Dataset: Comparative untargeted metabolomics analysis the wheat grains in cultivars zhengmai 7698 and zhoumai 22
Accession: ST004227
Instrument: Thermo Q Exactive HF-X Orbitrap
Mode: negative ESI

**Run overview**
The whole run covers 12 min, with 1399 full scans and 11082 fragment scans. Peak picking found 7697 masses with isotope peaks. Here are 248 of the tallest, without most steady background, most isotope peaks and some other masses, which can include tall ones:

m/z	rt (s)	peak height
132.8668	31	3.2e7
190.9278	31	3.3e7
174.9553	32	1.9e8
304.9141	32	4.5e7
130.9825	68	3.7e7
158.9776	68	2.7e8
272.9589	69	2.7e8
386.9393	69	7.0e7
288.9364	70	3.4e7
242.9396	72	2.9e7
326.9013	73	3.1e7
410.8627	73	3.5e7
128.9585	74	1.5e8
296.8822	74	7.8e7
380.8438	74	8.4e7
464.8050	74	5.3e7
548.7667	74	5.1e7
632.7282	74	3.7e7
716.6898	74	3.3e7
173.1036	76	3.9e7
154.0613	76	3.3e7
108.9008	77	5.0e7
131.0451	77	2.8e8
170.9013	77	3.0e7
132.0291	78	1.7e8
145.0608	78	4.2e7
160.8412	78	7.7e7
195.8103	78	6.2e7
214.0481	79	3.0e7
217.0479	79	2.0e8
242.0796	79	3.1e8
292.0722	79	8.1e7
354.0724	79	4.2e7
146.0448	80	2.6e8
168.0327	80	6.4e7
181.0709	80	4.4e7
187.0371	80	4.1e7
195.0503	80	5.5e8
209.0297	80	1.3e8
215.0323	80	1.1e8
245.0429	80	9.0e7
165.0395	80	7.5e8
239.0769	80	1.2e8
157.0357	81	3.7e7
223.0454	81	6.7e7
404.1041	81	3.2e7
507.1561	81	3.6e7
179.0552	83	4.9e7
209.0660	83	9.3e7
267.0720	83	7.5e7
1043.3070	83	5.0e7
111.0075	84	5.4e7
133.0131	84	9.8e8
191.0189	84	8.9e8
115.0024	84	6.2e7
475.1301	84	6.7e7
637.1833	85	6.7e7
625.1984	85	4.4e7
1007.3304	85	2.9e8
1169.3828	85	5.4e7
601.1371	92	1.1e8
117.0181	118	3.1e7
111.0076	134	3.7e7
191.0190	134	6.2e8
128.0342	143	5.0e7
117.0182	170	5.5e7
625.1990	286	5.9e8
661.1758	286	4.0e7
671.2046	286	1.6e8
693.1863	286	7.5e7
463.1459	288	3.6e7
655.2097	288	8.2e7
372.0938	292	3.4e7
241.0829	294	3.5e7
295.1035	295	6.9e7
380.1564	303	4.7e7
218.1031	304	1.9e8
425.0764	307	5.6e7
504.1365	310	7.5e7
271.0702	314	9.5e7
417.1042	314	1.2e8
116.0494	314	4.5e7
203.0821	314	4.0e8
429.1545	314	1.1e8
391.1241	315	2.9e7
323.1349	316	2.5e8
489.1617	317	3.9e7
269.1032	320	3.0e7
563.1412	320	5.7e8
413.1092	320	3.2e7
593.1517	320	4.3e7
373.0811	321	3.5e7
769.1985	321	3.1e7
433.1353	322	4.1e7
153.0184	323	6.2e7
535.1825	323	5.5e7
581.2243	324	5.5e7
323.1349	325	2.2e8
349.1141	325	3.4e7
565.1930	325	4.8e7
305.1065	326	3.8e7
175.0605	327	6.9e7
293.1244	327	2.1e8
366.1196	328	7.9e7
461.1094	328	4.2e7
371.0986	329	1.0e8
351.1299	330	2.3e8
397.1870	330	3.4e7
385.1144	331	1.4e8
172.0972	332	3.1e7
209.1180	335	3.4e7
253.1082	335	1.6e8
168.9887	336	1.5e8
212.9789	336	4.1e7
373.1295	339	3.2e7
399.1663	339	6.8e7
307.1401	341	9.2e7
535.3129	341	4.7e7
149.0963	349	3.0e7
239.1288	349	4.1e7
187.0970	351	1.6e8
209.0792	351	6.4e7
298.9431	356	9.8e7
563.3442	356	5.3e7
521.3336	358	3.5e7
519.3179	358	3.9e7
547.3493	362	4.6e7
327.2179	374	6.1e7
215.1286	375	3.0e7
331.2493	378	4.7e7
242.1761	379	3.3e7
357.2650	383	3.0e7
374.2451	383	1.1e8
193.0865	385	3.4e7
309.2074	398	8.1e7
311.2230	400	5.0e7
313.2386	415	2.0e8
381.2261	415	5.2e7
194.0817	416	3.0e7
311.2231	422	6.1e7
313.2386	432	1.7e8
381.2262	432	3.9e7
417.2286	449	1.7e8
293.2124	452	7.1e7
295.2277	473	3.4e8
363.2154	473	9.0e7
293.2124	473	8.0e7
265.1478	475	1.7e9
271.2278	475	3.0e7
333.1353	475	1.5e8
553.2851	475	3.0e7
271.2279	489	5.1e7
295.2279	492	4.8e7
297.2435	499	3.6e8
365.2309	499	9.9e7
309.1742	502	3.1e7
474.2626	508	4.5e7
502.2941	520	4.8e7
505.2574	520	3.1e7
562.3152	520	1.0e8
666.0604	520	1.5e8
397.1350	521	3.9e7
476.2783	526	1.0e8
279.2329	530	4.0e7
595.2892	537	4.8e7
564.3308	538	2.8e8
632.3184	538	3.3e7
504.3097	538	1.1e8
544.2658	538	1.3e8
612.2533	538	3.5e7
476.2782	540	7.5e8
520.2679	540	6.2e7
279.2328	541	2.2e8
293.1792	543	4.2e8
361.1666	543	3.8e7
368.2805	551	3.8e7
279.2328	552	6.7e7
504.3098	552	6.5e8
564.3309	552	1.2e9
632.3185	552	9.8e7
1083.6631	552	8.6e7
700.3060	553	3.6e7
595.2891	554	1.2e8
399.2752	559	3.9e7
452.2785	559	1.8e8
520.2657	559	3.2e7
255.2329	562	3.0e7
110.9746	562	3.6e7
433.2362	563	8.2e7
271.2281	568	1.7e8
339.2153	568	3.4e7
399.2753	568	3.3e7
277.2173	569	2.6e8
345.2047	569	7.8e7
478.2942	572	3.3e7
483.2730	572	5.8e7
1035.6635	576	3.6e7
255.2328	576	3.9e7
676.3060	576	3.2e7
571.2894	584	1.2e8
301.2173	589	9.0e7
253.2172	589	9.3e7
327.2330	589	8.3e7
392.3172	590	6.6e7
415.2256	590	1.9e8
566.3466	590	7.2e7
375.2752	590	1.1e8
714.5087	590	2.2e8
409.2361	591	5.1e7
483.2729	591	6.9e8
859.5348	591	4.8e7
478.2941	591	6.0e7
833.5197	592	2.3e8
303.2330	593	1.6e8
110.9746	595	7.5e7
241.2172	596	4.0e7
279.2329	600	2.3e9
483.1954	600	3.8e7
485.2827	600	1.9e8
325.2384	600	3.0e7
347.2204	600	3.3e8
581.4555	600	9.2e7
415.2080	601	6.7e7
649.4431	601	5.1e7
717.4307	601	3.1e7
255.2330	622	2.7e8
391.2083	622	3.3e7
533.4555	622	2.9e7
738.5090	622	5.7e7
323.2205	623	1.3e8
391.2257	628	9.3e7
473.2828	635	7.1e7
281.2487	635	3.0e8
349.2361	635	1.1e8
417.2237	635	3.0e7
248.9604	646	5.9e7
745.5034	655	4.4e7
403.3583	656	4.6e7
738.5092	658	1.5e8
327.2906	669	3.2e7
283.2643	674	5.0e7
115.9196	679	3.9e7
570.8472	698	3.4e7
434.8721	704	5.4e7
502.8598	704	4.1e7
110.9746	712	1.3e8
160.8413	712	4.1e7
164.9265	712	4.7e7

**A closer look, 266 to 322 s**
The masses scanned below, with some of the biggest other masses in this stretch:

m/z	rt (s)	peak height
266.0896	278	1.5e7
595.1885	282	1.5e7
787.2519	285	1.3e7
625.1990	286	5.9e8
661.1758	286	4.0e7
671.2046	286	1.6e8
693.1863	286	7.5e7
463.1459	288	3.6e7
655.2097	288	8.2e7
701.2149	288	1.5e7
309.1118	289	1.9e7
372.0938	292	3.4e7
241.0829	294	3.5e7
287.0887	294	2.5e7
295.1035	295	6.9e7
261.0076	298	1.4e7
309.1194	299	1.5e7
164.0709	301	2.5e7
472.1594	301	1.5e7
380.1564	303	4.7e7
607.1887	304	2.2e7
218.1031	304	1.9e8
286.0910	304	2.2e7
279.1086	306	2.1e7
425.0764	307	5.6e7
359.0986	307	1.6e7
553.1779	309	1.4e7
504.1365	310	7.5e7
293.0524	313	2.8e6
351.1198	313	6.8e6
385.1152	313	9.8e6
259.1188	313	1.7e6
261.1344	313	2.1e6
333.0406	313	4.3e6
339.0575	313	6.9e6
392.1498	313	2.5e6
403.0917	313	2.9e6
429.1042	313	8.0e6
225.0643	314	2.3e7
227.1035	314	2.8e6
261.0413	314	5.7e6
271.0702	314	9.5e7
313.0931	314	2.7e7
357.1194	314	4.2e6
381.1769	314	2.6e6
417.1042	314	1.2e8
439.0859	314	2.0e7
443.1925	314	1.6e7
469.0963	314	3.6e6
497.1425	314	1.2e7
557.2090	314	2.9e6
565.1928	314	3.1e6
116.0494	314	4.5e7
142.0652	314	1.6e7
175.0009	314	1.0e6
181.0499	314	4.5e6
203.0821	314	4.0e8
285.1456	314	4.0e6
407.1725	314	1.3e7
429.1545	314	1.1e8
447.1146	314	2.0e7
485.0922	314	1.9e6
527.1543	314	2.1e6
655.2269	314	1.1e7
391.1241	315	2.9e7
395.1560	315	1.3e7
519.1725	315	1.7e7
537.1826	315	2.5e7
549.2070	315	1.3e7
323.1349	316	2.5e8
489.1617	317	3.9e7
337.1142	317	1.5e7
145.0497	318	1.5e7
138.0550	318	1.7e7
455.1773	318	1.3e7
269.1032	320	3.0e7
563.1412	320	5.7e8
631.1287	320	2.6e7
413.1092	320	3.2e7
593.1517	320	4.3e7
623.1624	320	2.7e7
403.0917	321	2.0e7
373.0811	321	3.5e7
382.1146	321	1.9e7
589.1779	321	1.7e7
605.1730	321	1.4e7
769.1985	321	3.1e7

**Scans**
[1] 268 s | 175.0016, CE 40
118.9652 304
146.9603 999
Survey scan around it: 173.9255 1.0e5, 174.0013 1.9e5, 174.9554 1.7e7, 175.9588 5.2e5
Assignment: Reads as inorganic or metal-containing ion. Confidence 0.80. The spectrum may be mixed.

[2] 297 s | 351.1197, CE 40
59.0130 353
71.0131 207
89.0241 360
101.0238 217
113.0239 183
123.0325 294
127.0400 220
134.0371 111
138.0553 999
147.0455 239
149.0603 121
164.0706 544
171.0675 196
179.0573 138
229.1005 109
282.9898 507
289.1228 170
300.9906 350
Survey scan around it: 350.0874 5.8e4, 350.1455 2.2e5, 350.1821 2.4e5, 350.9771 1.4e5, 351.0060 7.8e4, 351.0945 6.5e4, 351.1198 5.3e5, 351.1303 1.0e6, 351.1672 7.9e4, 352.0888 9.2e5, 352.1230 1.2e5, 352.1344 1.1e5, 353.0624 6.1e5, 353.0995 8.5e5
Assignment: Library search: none. No confident formula. The spectrum may be mixed.

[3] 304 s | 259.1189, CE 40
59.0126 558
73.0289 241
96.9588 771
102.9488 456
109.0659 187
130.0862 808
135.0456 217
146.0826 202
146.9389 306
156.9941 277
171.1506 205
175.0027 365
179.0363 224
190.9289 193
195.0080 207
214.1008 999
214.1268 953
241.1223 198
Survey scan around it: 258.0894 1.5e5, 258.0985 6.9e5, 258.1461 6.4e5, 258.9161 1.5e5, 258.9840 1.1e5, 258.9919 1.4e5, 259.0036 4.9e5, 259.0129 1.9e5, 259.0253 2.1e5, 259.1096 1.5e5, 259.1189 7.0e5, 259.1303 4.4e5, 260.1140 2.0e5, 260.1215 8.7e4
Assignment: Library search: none. No confident formula. The spectrum may be mixed.

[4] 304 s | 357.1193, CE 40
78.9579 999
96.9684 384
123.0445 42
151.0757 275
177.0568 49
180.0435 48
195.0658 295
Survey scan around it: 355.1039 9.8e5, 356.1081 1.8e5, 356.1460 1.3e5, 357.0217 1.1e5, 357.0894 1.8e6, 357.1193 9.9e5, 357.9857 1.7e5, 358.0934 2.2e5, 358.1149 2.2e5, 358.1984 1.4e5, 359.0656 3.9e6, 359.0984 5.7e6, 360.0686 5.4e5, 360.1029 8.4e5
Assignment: Ion C16H21O9-, likely [M-H]- of C16H22O9; structure open. The spectrum may be mixed.

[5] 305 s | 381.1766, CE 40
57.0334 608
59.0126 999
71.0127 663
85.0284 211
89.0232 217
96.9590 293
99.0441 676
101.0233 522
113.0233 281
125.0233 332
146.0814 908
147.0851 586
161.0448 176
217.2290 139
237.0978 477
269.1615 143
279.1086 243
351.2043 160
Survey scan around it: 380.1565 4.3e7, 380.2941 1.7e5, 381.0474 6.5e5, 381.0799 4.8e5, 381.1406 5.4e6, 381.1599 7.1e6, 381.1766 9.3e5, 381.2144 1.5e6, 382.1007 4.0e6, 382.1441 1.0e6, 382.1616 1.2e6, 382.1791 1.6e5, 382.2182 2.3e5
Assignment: The ion is C16H29O10-. Confidence 0.91.
Assigned peaks:
161.0448: C6H9O5-
125.0233: C6H5O3-
113.0233: C5H5O3-
101.0233: C4H5O3-
99.0441: C5H7O2-
89.0232: C3H5O3-
85.0284: C4H5O2-
71.0127: C3H3O2-
59.0126: C2H3O2-
57.0334: C3H5O-

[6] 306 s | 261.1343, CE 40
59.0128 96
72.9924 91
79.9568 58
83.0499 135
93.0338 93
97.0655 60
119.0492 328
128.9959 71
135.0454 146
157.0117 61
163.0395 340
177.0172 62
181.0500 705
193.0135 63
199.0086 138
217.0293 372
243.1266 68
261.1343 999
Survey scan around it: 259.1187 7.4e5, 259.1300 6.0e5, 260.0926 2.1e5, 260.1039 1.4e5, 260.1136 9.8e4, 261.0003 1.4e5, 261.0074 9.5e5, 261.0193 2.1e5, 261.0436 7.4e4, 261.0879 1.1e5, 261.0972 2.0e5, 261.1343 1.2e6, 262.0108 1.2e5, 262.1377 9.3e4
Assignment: The ion is C12H21O6-. Confidence 0.98.
Assigned peaks:
261.1343: C12H21O6- (precursor)
181.0500: C9H9O4-
163.0395: C9H7O3-
119.0492: C8H7O-
97.0655: C6H9O- loss of C6H12O5
93.0338: C6H5O-
83.0499: C5H7O- loss of C7H14O5
72.9924: C2HO3- loss of C10H20O3
59.0128: C2H3O2-

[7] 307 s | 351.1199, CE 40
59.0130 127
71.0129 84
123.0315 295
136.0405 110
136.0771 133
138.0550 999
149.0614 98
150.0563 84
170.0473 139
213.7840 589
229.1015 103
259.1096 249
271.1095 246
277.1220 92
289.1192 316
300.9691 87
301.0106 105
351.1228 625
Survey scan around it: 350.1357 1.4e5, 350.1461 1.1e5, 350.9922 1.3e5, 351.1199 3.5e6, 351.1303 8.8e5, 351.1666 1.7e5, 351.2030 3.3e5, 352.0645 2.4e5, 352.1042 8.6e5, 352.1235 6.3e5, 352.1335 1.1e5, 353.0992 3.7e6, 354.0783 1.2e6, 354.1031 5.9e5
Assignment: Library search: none. No confident formula.

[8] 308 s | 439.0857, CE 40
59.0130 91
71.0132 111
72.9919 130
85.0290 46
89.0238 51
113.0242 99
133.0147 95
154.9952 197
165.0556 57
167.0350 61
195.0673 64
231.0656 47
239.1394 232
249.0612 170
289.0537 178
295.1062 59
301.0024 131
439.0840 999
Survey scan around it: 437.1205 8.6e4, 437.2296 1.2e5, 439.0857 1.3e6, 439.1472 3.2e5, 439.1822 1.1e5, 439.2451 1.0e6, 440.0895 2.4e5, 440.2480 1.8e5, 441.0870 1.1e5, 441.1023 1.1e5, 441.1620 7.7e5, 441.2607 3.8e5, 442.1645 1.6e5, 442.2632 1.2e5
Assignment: The ion is C17H20NaO12-. Another ion of the same compound would help confirm this. Confidence 0.98.
Assigned peaks:
439.0840: C17H20NaO12- (precursor)
289.0537: C11H13O9- loss of C6H7NaO3
231.0656: C13H11O4-
165.0556: C9H9O3-
154.9952: C4H4NaO5-
113.0242: C5H5O3-
89.0238: C3H5O3-
85.0290: C4H5O2-
72.9919: C2HO3-
71.0132: C3H3O2-
59.0130: C2H3O2-

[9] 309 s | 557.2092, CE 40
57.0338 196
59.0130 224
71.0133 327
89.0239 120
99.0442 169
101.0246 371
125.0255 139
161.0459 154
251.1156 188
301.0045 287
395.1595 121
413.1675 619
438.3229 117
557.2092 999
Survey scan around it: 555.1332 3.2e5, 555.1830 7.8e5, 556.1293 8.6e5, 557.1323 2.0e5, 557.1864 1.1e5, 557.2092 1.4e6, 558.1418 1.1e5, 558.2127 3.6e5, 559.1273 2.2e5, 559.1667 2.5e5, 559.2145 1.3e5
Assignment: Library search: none. No confident formula.

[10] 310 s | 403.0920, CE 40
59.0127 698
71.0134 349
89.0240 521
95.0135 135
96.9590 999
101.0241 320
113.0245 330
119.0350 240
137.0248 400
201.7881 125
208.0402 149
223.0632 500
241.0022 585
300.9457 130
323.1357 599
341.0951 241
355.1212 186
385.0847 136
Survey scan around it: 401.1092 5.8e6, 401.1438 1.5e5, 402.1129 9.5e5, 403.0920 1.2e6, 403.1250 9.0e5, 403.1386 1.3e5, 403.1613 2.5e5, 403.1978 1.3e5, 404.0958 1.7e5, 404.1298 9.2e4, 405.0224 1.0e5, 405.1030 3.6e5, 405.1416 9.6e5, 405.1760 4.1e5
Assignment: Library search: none. No confident formula. The spectrum may be mixed.

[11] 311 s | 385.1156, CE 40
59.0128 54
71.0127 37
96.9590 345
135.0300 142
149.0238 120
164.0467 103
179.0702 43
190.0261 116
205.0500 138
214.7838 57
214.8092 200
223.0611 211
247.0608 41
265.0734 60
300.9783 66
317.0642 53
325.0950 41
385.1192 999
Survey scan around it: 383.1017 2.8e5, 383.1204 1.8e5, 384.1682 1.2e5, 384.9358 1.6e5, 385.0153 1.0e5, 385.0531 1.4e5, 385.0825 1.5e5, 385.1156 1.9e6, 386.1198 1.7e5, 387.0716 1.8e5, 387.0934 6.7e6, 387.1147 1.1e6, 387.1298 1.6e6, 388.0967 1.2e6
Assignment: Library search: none. No confident formula. Losses from the precursor: C6H10O5 to 223.0611, C6H12O6 to 205.0500.

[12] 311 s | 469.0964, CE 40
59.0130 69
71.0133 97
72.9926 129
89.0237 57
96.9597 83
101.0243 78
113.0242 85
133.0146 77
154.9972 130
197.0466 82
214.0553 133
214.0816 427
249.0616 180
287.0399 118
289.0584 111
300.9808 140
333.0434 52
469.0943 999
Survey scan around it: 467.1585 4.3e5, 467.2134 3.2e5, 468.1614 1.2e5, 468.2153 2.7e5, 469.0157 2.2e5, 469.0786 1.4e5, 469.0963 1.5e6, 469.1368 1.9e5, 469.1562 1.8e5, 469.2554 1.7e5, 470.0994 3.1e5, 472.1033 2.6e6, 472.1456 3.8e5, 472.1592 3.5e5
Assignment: Ion formula probably C18H22NaO13-. Another ion of the same compound would help confirm this. Confidence 0.78.
Assigned peaks:
469.0943: C18H22NaO13- (precursor)
333.0434: C12H13O11- loss of C6H9NaO2
287.0399: C11H11O9- loss of C7H11NaO4
113.0242: C5H5O3-
101.0243: C4H5O3-
89.0237: C3H5O3-
72.9926: C2HO3-
71.0133: C3H3O2-
59.0130: C2H3O2-

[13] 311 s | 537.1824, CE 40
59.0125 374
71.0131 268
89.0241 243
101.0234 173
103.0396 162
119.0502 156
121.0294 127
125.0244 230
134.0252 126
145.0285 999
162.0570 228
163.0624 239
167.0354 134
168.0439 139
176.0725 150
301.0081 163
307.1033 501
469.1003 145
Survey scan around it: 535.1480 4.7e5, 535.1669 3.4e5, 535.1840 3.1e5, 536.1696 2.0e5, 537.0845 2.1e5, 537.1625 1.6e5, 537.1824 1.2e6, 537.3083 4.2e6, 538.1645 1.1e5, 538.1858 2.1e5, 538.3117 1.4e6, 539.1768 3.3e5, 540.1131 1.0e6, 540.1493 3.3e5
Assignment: [M+HCOO]- of C21H32O13; a weak lead is COc1cc(OC2OC(COC3OC(C)C(O)C(O)C3O)C(O)C(O)C2O)cc(OC)c1OC or something close to it. Confidence 0.51. Class: Organooxygen compounds. The spectrum may be mixed.
Assigned peaks:
145.0285: C9H5O2-
125.0244: C6H5O3-
121.0294: C7H5O2-
119.0502: C8H7O-
103.0396: C4H7O3-
101.0234: C4H5O3-
89.0241: C3H5O3-
71.0131: C3H3O2-
59.0125: C2H3O2-

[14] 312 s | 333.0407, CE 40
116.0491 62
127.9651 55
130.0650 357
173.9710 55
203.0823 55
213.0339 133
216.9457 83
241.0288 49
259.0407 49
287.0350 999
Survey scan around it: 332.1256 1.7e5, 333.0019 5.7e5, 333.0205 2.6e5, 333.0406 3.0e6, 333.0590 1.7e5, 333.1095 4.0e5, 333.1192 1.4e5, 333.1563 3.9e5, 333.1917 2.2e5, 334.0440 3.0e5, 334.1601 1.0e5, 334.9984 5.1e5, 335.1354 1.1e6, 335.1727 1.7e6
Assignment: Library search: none. Ranked ion formulas (unconfirmed): C11H15N2O6P2- 0.29.

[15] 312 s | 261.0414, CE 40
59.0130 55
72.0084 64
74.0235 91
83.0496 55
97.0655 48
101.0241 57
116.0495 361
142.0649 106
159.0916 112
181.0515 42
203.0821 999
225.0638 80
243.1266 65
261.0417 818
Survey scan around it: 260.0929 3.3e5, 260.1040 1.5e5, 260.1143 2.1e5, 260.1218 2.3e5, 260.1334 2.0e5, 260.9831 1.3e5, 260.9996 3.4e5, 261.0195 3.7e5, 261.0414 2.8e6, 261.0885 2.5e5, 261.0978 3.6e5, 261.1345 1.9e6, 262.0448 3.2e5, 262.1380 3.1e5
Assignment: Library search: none. No confident formula. The spectrum may be mixed.

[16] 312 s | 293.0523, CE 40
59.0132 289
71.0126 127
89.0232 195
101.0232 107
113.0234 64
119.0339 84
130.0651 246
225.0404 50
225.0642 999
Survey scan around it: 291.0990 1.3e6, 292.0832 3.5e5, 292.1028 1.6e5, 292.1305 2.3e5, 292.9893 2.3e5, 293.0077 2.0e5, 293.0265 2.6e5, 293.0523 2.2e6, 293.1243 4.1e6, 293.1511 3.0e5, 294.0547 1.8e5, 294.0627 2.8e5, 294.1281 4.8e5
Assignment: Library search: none. No confident formula. The spectrum may be mixed.

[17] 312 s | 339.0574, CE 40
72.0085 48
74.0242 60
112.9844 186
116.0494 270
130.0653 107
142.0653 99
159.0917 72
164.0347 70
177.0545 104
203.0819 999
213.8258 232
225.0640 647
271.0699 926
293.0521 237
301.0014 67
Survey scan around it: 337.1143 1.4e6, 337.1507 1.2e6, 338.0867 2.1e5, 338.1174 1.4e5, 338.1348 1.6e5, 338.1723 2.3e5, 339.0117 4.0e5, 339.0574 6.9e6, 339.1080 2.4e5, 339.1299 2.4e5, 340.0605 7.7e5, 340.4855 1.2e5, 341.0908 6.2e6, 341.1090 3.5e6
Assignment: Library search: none. No confident formula.

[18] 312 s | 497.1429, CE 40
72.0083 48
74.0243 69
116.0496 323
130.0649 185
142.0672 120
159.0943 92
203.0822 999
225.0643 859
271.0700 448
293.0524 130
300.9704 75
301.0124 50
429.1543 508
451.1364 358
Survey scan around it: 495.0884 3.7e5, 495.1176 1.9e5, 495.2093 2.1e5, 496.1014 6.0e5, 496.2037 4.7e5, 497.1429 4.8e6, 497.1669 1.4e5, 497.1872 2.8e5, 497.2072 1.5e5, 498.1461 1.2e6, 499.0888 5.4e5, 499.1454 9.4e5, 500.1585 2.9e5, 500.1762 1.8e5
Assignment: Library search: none. No confident formula.

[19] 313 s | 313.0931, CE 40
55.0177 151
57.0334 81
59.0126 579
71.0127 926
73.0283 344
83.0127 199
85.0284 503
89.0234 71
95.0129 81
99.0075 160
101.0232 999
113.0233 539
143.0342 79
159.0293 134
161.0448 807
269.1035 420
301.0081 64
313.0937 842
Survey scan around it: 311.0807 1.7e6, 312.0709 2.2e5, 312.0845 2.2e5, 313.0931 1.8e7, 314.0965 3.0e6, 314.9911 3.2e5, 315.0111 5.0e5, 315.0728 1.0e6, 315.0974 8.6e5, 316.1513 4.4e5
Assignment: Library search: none. No confident formula.

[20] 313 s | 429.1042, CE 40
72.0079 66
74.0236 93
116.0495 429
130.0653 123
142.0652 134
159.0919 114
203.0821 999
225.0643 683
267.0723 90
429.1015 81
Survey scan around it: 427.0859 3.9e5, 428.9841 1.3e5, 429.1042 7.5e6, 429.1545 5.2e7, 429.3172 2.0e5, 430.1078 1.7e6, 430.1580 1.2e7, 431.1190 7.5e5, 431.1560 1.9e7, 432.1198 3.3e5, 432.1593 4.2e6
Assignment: The ion is C18H21O12-. A better scan would help confirm this. Much of the strong signal is not assigned to this ion. The spectrum may be mixed.

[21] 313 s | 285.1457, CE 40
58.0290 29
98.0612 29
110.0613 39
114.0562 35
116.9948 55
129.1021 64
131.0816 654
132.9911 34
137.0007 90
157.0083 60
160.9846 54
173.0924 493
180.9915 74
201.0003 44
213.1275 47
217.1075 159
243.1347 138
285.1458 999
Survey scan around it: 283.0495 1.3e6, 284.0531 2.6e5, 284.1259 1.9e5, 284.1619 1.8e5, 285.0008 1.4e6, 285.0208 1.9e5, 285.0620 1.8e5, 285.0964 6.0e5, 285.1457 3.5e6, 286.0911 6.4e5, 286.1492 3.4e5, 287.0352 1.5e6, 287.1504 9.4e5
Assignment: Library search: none. Ranked ion formulas (unconfirmed): C13H21N2O5- 0.83. Under C13H21N2O5-: peaks explained: 217.1075 C10H17O5-, 173.0924 C7H13N2O3-, 131.0816 C5H11N2O2-, 129.1021 C6H13N2O-, 114.0562 C5H8NO2-, 110.0613 C6H8NO-, 98.0612 C5H8NO-, 58.0290 C2H4NO-. Losses from the precursor: C2H2O to 243.1347.

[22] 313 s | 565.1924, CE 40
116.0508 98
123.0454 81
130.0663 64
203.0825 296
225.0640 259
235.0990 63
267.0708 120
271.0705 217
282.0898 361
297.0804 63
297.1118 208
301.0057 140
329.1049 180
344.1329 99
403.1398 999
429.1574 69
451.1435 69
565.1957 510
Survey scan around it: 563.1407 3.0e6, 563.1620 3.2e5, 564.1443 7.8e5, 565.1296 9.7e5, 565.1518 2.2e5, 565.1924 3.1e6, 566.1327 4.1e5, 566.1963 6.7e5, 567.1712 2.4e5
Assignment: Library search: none. No confident formula.

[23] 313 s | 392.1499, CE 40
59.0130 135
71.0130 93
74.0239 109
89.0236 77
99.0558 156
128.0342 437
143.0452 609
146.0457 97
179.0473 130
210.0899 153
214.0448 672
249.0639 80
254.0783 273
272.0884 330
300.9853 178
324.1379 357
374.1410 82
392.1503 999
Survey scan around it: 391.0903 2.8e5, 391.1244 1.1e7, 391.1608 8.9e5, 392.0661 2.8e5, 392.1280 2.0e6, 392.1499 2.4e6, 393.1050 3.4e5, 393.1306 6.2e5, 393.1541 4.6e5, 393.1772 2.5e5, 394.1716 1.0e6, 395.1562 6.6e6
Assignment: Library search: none. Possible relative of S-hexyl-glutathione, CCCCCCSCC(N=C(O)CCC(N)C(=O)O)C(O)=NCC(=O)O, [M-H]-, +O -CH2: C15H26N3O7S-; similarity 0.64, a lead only. Ranked ion formulas (unconfirmed): C15H26N3O7S- 0.88. If right, neutral C15H27N3O7S, [M-H]-. Under C15H26N3O7S-: assigned ions: 210.0899 C6H16N3O3S-, 146.0457 C5H8NO4-, 143.0452 C5H7N2O3-, 128.0342 C5H6NO3-, 99.0558 C4H7N2O-, 89.0236 C3H5O3-, 74.0239 C2H4NO2-, 71.0130 C3H3O2-, 59.0130 C2H3O2-.

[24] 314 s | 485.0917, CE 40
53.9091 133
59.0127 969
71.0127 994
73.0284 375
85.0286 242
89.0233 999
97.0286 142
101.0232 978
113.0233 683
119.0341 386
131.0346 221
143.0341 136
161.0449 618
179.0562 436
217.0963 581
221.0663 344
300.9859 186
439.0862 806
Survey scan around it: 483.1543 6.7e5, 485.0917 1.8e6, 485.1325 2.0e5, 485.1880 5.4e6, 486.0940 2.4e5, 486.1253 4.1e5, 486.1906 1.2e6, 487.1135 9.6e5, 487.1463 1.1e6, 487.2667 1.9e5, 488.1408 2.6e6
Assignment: Ion formula probably C18H22NaO14-. Another ion of the same compound would help confirm this. Confidence 0.85. The spectrum may be mixed.
Assigned peaks:
221.0663: C8H13O7-
161.0449: C6H9O5-
143.0341: C6H7O4-
131.0346: C5H7O4-
119.0341: C4H7O4-
113.0233: C5H5O3-
101.0232: C4H5O3-
97.0286: C5H5O2-
89.0233: C3H5O3-
85.0286: C4H5O2-
73.0284: C3H5O2-
71.0127: C3H3O2-
59.0127: C2H3O2-

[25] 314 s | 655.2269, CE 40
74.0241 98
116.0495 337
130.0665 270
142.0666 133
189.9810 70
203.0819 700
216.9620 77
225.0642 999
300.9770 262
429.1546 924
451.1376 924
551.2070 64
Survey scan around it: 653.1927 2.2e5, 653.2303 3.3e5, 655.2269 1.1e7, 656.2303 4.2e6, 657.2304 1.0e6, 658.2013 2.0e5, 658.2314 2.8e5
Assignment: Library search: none. No confident formula.

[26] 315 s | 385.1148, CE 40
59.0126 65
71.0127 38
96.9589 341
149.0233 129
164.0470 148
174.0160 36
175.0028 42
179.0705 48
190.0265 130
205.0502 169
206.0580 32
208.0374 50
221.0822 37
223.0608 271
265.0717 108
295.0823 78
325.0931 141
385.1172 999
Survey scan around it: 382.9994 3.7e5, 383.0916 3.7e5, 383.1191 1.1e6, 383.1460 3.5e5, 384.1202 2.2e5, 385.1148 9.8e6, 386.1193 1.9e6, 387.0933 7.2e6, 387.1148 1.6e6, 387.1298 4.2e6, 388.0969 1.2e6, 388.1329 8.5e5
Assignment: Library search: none. No confident formula. Losses from the precursor: C6H10O5 to 223.0608, C6H12O6 to 205.0502.

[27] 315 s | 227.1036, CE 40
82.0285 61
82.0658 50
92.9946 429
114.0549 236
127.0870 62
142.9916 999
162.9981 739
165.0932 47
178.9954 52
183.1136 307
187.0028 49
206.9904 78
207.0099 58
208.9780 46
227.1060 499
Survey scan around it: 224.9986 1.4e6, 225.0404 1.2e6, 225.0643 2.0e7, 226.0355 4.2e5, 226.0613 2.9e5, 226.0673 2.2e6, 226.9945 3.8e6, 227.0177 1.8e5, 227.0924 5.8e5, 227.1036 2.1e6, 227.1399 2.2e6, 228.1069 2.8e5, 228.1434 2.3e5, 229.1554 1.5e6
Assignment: Ion formula probably C10H15N2O4-. May be an in-source fragment. Much of the strong signal is not assigned to this ion. The spectrum may be mixed.

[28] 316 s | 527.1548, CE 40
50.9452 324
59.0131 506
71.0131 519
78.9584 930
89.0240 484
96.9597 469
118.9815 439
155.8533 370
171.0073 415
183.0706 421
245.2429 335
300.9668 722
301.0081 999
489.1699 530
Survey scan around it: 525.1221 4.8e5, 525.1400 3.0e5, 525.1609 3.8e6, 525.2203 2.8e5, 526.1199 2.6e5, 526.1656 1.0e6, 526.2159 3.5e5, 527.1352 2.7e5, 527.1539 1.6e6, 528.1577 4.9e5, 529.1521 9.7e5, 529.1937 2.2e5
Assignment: Comes out with scan 13, and the two masses fit one molecule, C21H32O13, as [M+HCOO]- there and [M+Cl]- here. That would make the ion C21H32ClO13-.

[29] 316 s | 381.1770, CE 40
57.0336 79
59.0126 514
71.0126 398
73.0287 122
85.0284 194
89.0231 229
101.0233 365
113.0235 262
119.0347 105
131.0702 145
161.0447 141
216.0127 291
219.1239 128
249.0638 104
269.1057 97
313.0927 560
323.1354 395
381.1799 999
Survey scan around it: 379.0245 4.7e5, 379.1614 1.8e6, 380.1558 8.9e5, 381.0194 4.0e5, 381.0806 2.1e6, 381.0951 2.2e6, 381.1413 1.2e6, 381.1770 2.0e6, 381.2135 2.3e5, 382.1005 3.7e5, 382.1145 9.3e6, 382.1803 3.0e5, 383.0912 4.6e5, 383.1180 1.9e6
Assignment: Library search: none. No confident formula. The spectrum may be mixed.

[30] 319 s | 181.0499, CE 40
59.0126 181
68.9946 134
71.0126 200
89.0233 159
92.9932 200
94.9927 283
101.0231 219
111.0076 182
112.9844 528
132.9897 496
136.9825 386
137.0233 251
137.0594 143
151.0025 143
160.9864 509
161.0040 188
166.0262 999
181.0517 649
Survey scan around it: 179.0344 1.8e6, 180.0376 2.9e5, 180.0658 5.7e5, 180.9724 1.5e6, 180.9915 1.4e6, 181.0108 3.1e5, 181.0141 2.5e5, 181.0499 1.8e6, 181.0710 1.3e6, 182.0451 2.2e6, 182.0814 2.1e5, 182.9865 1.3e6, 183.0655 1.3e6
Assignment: The ion is C9H9O4-. May be an in-source fragment. The spectrum may be mixed.

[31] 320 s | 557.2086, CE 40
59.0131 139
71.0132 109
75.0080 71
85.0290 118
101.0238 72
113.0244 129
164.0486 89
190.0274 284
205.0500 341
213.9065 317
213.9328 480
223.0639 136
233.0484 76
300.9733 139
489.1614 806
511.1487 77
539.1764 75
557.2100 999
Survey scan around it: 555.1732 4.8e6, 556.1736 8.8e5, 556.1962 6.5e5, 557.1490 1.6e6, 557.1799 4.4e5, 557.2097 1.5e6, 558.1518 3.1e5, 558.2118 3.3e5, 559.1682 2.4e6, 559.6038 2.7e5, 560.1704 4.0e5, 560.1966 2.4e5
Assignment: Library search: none. No confident formula. The spectrum may be mixed.

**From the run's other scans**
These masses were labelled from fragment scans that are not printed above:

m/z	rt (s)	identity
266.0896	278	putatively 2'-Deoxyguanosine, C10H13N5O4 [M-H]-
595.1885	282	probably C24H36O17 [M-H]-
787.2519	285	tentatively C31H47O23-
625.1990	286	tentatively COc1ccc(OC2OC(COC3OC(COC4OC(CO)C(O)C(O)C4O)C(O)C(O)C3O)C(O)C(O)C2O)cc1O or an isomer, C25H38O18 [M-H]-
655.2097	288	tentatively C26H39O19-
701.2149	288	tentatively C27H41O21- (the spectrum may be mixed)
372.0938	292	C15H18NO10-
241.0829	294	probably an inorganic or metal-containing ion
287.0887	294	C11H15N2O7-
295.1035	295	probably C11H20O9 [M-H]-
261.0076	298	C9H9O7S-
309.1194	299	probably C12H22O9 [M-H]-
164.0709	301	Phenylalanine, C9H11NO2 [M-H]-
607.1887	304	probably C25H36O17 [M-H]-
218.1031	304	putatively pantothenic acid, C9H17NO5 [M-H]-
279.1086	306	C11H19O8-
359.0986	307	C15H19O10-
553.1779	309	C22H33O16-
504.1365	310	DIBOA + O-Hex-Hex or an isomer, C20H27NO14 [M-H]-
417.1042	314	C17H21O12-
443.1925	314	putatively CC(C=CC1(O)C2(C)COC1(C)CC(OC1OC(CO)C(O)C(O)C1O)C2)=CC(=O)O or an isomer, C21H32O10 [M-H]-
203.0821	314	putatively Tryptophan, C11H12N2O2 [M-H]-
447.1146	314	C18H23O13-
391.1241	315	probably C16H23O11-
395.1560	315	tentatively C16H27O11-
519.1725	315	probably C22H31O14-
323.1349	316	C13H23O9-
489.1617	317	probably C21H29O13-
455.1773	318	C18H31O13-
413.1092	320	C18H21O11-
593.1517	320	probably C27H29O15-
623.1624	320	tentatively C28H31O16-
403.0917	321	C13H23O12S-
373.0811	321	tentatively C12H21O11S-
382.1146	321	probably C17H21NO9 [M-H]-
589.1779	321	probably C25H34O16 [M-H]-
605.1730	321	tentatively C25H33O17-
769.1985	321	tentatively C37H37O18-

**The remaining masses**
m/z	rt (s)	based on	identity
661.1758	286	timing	probably [M+Cl]- of the molecule that gives 625.1990 (C25H38O18)
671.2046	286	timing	probably [M+HCOO]- of the molecule that gives 625.1990 (C25H38O18)
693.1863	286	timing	probably [M-H+HCOONa]- of the molecule that gives 625.1990 (C25H38O18)
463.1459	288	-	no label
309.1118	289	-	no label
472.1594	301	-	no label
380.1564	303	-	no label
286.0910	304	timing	probably [M-H+HCOONa]- of the molecule that gives 218.1031 (putatively pantothenic acid)
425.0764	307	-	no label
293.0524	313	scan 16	no label
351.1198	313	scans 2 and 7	no label
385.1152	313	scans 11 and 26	no label
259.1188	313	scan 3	no label
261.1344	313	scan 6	C12H21O6-
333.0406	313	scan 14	no label
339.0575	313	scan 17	no label
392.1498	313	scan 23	no label
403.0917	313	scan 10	no label
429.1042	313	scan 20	probably C18H21O12- (the spectrum may be mixed)
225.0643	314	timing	probably [M+Na-2H]- of the molecule that gives 203.0821 (putatively Tryptophan)
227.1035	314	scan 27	tentatively C10H15N2O4- (the spectrum may be mixed)
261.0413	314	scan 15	no label
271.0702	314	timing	probably [M-H+HCOONa]- of the molecule that gives 203.0821 (putatively Tryptophan)
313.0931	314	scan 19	no label
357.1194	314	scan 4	probably C16H22O9 [M-H]- (the spectrum may be mixed)
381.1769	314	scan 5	C16H29O10-
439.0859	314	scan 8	probably C17H20NaO12-
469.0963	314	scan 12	tentatively C18H22NaO13-
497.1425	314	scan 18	no label
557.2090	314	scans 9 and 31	no label
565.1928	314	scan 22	no label
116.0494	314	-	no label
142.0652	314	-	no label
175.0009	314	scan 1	probably an inorganic or metal-containing ion
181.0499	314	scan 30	probably C9H9O4- (the spectrum may be mixed)
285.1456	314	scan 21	no label
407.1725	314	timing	probably [2M-H]- of the molecule that gives 203.0821 (putatively Tryptophan)
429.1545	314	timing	probably [2M+Na-2H]- of the molecule that gives 203.0821 (putatively Tryptophan)
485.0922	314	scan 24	tentatively C18H22NaO14- (the spectrum may be mixed)
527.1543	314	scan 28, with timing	probably [M+Cl]- of the molecule that gives 537.1826 (C21H32O13)
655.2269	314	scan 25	no label
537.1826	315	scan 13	tentatively COc1cc(OC2OC(COC3OC(C)C(O)C(O)C3O)C(O)C(O)C2O)cc(OC)c1OC or an isomer, C21H32O13 [M+HCOO]- (the spectrum may be mixed)
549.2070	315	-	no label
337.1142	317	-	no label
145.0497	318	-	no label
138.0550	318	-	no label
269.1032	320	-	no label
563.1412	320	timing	probably [M-H]- of the molecule that gives 623.1624 (tentatively C26H28O14)
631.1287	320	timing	probably [M-H+HCOONa]- of the molecule that gives 623.1624 (tentatively C26H28O14)

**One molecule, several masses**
- At 286 s, 4 masses probably come from one molecule, tentatively COc1ccc(OC2OC(COC3OC(COC4OC(CO)C(O)C(O)C4O)C(O)C(O)C3O)C(O)C(O)C2O)cc1O or an isomer (C25H38O18): 625.1990 [M-H]-, 671.2046 [M+HCOO]-, 661.1758 [M+Cl]- and 693.1863 [M-H+HCOONa]-.
- At 304 s, 2 masses probably come from one molecule, putatively pantothenic acid (C9H17NO5): 218.1031 [M-H]- and 286.0910 [M-H+HCOONa]-.
- At 314 s, 5 masses probably come from one molecule, putatively Tryptophan (C11H12N2O2): 203.0821 [M-H]-, 225.0643 [M+Na-2H]-, 271.0702 [M-H+HCOONa]-, 407.1725 [2M-H]- and 429.1545 [2M+Na-2H]-.
- At 315 s, 2 masses probably come from one molecule, tentatively COc1cc(OC2OC(COC3OC(C)C(O)C(O)C3O)C(O)C(O)C2O)cc(OC)c1OC or an isomer (C21H32O13): 537.1826 [M+HCOO]- and 527.1543 [M+Cl]-.
- At 320 s, 3 masses probably come from one molecule, C26H28O14: 623.1624 [M+CH3COO]-, 563.1412 [M-H]- and 631.1287 [M-H+HCOONa]-.